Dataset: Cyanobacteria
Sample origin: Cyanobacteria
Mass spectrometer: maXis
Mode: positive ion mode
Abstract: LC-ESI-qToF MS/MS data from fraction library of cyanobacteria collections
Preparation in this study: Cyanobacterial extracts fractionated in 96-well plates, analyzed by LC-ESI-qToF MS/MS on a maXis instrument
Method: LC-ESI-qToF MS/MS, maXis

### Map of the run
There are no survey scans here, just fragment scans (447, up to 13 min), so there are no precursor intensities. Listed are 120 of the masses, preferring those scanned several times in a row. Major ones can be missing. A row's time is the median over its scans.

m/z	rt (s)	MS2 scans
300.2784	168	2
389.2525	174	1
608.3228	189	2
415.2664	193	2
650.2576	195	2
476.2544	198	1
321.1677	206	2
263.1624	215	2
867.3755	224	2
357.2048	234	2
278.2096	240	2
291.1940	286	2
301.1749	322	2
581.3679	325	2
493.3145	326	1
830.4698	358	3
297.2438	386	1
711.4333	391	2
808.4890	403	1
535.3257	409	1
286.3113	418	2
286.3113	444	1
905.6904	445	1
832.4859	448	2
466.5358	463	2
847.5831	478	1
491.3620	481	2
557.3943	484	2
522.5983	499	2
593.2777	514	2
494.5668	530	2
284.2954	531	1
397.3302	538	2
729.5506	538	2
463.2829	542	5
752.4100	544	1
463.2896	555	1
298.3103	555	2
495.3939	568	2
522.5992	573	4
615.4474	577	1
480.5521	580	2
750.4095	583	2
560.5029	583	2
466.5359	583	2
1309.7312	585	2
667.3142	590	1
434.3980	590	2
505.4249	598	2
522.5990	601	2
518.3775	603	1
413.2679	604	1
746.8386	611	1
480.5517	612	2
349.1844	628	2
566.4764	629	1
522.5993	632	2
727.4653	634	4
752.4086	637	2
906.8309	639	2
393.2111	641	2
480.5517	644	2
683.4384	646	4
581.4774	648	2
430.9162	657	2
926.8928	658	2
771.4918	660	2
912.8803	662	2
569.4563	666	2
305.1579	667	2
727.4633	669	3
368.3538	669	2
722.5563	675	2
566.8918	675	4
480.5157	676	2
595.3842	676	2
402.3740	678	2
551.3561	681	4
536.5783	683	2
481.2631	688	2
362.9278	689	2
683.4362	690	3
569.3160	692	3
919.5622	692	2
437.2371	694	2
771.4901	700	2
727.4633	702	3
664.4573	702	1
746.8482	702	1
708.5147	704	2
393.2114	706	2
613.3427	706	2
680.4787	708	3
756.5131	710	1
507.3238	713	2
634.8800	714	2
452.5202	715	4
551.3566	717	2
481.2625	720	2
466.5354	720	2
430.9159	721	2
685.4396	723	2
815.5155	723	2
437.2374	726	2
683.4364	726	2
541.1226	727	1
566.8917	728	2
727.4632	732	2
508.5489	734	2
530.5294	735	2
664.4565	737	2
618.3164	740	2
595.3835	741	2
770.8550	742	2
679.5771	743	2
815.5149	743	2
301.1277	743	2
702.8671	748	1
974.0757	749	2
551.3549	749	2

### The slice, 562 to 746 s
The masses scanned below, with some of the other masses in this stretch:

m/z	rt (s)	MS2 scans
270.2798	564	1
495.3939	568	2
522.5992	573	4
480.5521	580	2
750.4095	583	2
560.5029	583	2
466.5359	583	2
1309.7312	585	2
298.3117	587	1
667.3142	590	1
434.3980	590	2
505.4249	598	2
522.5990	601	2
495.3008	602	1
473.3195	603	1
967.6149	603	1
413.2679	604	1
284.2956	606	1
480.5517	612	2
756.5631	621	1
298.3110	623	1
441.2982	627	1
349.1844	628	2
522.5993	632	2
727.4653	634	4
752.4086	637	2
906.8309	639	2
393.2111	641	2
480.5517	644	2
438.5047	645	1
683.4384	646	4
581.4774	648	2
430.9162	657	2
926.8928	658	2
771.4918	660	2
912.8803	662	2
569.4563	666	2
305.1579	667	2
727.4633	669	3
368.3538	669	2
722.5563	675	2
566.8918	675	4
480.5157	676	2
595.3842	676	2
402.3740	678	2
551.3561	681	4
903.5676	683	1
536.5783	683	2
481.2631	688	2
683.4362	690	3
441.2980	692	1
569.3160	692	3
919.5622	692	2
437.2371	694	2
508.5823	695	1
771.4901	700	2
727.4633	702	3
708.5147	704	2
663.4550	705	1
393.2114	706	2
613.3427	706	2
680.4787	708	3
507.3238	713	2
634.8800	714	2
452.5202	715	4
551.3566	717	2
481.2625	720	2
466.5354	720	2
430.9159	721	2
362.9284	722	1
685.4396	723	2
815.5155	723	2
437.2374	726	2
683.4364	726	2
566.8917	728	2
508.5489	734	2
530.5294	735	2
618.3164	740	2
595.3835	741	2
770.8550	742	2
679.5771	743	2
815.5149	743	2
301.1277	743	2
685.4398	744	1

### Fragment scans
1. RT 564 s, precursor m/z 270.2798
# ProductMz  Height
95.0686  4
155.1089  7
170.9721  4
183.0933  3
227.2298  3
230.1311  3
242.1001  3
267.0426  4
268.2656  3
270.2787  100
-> Tentative composition C17H36NO+. A better scan would help confirm this.

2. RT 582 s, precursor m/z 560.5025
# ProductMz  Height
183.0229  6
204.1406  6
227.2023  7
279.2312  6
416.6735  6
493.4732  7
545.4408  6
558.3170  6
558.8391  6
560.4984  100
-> Composition C34H67NNaO3+; not identified further. This ion alone may not settle the call.

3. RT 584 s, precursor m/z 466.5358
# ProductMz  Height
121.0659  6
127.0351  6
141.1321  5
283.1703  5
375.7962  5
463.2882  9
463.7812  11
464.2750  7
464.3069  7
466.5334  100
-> Tentative composition C32H68N+. A better scan would help confirm this.

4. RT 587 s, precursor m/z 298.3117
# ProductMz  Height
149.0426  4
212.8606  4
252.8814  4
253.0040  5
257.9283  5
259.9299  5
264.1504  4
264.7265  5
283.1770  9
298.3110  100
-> Tentative composition C19H40NO+. A better scan would help confirm this.

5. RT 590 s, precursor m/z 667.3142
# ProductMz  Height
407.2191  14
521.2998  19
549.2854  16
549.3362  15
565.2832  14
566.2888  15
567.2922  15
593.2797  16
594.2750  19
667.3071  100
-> Likely formula C38H42N4O7 ([M+H]+, ion C38H43N4O7+). A better scan would help confirm this.
Chance of each structure for C38H42N4O7 [M+H]+: C=Cc1c(C)c2cc3nc(c4c5nc(cc6[nH]c(cc1[nH]2)c(C)c6CC)C(C)=C5C(=O)OC4(O)C(=O)OCC)C(CCC(=O)OCC)C3C 0.36; COC(=O)CCC1=C(C)C2=NC1=CC1=NC(=Cc3[nH]c(c(=C(C)O)c3C)=CC3=NC(=C2)C(CCC(=O)OC)=C3C)C(C)=C1CCC(=O)OC 0.05; CCOC(=O)CC(O)=c1c(C)c2[nH]c1=CC1=NC(=CC3=NC(=CC4=NC(=C2)C(C)=C4CCC(=O)OC)C(CCC(=O)OC)=C3C)C(C)=C1C 0.03; other 0.56
Annotated peaks: 565.2832 C34H37N4O4+; 567.2922 C34H39N4O4+; 593.2797 C35H37N4O5+ (loss of C3H6O2); 667.3071 C38H43N4O7+ (precursor)

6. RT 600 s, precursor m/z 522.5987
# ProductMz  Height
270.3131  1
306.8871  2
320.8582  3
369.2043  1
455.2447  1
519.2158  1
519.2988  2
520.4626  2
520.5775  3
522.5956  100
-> Tentative composition C36H76N+.

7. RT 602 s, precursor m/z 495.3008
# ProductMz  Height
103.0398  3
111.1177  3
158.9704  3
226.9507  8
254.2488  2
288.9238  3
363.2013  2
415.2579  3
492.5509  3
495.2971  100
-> Composition C29H45NaO3P+; not identified further. This ion alone may not settle the call.

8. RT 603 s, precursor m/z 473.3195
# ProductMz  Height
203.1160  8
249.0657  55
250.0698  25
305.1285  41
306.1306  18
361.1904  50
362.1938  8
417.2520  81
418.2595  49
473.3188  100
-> Likely formula C29H45O3P ([M+H]+, ion C29H46O3P+). Class: Benzene and substituted derivatives.
Chance of each structure for C29H45O3P [M+H]+: CC(C)(C)c1ccc(OP(C)(=O)Oc2ccc(C(C)(C)C)cc2C(C)(C)C)c(C(C)(C)C)c1 0.25; bis(2,4-ditert-butylphenyl) methyl phosphite, COP(Oc1ccc(C(C)(C)C)cc1C(C)(C)C)Oc1ccc(C(C)(C)C)cc1C(C)(C)C 0.14; Cc1cc(C(C)(C)C)c(OP(O)Oc2ccc(C(C)(C)C)cc2C(C)(C)C)c(C(C)(C)C)c1 0.11; other 0.50
Annotated peaks: 249.0657 C13H14O3P+; 305.1285 C17H22O3P+; 361.1904 C21H30O3P+; 417.2520 C25H38O3P+ (loss of C4H8); 473.3188 C29H46O3P+ (precursor)

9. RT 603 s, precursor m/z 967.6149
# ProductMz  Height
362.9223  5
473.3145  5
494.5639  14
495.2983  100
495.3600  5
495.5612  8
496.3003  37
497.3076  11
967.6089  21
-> Elutes with scan 8, and the two masses fit one molecule, C29H45O3P, as [M+H]+ there and [2M+Na]+ here. That would make the ion C58H90NaO6P2+.

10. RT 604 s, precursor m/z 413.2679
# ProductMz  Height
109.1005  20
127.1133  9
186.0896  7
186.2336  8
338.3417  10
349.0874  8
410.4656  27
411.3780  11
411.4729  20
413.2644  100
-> Tentative composition C24H38NaO4+. A better scan would help confirm this.

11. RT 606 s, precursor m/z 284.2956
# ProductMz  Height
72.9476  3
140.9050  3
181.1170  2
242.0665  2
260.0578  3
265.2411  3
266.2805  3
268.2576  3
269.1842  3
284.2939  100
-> Tentative composition C18H38NO+.

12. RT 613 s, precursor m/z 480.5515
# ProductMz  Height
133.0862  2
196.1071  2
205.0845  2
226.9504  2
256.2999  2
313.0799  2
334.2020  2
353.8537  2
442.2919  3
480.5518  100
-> Tentative composition C33H70N+. A better scan would help confirm this.

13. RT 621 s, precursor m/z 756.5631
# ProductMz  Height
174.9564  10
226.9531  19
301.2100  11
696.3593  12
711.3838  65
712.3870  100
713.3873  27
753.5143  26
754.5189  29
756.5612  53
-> Tentative composition C40H79NNaO10+. This ion alone may not settle the call. Some main peaks are unassigned, so the spectrum may be mixed.

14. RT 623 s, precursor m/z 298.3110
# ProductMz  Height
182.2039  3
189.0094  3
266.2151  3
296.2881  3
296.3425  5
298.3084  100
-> Tentative composition C19H40NO+.

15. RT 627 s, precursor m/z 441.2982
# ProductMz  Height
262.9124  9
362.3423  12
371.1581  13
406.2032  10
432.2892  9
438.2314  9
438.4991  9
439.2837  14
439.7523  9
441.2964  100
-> Tentative composition C26H42NaO4+. A better scan would help confirm this.

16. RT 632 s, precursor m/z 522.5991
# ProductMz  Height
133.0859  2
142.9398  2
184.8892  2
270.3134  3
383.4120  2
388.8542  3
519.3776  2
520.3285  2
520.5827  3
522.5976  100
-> Tentative composition C36H76N+. A better scan would help confirm this.

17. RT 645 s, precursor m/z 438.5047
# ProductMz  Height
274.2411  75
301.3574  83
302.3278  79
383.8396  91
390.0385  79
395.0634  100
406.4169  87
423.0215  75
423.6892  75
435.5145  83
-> Tentative composition C30H64N+. A better scan would help confirm this.

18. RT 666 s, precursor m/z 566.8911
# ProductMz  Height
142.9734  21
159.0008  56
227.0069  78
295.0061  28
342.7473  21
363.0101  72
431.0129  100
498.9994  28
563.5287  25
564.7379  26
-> Likely salt cluster ion. A better scan would help confirm this.

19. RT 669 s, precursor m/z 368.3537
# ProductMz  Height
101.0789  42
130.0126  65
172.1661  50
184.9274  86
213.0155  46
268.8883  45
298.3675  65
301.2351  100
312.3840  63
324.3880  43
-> Tentative composition C23H46NO2+. A better scan would help confirm this.

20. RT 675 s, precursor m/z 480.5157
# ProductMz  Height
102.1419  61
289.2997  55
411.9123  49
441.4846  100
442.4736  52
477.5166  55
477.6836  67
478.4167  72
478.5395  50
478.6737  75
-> Tentative composition C32H66NO+. A better scan would help confirm this.

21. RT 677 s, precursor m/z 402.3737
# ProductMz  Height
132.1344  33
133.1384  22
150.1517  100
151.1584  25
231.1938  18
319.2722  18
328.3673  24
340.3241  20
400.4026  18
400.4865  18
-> Tentative composition C27H48NO+. A better scan would help confirm this. Some main peaks are unassigned, so the spectrum may be mixed.

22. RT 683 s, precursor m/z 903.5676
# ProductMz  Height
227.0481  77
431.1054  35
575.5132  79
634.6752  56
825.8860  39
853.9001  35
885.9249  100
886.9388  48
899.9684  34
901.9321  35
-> Tentative composition C55H75N4O7+. A better scan would help confirm this.

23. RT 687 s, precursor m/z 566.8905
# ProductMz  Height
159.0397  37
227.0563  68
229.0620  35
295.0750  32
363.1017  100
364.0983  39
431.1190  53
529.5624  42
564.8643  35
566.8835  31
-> Likely salt cluster ion. A better scan would help confirm this.

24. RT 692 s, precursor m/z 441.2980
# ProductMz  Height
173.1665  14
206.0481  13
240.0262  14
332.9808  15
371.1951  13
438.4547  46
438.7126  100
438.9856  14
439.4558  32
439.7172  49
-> Tentative composition C26H42NaO4+. A better scan would help confirm this. Some main peaks are unassigned, so the spectrum may be mixed.

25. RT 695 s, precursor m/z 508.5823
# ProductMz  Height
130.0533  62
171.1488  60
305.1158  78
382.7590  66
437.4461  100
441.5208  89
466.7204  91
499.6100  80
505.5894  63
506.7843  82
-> Composition C35H74N+; not identified further. A better scan would help confirm this.

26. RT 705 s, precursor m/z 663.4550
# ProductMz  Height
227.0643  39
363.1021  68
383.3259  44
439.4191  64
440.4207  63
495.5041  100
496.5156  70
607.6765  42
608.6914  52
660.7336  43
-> Composition C42H64O4P+; not identified further. A better scan would help confirm this. Some main peaks are unassigned, so the spectrum may be mixed.

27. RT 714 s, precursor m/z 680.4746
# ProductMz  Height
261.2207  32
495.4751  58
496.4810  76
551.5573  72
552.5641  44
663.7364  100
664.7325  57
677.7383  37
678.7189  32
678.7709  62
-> Tentative composition C42H67NO4P+. A better scan would help confirm this. Some main peaks are unassigned, so the spectrum may be mixed.

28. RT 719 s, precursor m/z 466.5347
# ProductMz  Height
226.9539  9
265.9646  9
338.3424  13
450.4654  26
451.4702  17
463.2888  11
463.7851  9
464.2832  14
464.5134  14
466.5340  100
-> Tentative composition C32H68N+. A better scan would help confirm this.

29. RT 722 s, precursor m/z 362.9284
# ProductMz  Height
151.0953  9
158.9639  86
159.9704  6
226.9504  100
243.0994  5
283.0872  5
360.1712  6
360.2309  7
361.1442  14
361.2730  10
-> Likely salt cluster ion.

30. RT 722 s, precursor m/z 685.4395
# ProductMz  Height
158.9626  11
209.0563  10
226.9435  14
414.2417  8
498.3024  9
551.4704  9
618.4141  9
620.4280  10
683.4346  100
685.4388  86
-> Tentative composition C42H63NaO4P+. This ion alone may not settle the call.

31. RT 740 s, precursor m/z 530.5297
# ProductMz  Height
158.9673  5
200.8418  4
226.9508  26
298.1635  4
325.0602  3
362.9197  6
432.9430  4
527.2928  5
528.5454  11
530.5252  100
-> Tentative composition C34H69NNaO+. This ion alone may not settle the call.

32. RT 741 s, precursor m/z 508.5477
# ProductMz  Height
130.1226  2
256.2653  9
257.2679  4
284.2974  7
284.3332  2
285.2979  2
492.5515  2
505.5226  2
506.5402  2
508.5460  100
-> Tentative composition C34H70NO+. A better scan would help confirm this.

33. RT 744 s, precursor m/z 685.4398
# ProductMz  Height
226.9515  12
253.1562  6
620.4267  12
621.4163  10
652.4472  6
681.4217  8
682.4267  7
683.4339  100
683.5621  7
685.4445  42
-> Composition C42H63NaO4P+; not identified further. This ion alone may not settle the call. Some main peaks are unassigned, so the spectrum may be mixed.

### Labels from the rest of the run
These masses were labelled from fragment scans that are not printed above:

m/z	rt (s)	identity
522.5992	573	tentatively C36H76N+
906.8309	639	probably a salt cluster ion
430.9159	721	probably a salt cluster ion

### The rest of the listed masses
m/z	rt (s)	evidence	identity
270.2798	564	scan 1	tentatively C17H36NO+
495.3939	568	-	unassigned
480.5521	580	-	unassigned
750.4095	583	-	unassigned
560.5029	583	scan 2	probably C34H67NNaO3+
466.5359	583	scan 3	tentatively C32H68N+
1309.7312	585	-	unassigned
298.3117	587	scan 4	tentatively C19H40NO+
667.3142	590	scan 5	probably C38H42N4O7 [M+H]+
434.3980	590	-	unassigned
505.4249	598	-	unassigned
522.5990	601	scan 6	tentatively C36H76N+
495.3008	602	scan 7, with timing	probably [M+Na]+ of the molecule that gives 473.3195 (C29H45O3P)
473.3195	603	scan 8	probably C29H45O3P [M+H]+
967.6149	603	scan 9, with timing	probably [2M+Na]+ of the molecule that gives 473.3195 (C29H45O3P)
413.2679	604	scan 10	tentatively C24H38NaO4+
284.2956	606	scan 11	tentatively C18H38NO+
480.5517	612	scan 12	tentatively C33H70N+
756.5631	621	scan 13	tentatively C40H79NNaO10+ (the spectrum may be mixed)
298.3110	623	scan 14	tentatively C19H40NO+
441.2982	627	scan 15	tentatively C26H42NaO4+
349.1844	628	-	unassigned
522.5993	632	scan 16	tentatively C36H76N+
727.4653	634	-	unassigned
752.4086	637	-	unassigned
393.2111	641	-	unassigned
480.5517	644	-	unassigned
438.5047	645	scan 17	tentatively C30H64N+
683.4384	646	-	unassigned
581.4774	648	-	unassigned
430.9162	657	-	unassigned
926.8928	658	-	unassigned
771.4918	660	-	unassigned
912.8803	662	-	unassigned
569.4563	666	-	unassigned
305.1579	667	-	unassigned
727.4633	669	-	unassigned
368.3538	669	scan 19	tentatively C23H46NO2+
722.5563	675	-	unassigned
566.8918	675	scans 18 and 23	probably a salt cluster ion
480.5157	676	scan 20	tentatively C32H66NO+
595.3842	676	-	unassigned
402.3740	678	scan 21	tentatively C27H48NO+ (the spectrum may be mixed)
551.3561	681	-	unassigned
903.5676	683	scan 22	tentatively C55H75N4O7+
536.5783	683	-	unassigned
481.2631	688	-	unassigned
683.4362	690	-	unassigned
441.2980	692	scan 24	tentatively C26H42NaO4+ (the spectrum may be mixed)
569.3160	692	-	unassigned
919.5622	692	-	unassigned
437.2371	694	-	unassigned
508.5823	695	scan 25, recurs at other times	probably C35H74N+ (perhaps background, or a peak's tail)
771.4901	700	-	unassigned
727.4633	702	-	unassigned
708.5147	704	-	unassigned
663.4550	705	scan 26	probably C42H64O4P+ (the spectrum may be mixed)
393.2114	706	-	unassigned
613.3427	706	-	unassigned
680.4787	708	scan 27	tentatively C42H67NO4P+ (the spectrum may be mixed)
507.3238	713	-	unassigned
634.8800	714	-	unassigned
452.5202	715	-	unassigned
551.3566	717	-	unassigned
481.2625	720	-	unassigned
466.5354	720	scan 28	tentatively C32H68N+
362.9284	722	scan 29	probably a salt cluster ion
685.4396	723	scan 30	tentatively C42H63NaO4P+
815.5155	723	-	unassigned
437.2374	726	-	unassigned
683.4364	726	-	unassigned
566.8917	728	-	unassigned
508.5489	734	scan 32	tentatively C34H70NO+
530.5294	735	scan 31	tentatively C34H69NNaO+
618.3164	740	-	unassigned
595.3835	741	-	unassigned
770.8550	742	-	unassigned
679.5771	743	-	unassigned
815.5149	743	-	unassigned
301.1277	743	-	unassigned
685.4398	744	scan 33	probably C42H63NaO4P+ (the spectrum may be mixed)

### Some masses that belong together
- At 603 s, 3 masses probably come from one molecule, C29H45O3P: 473.3195 [M+H]+, 495.3008 [M+Na]+ and 967.6149 [2M+Na]+.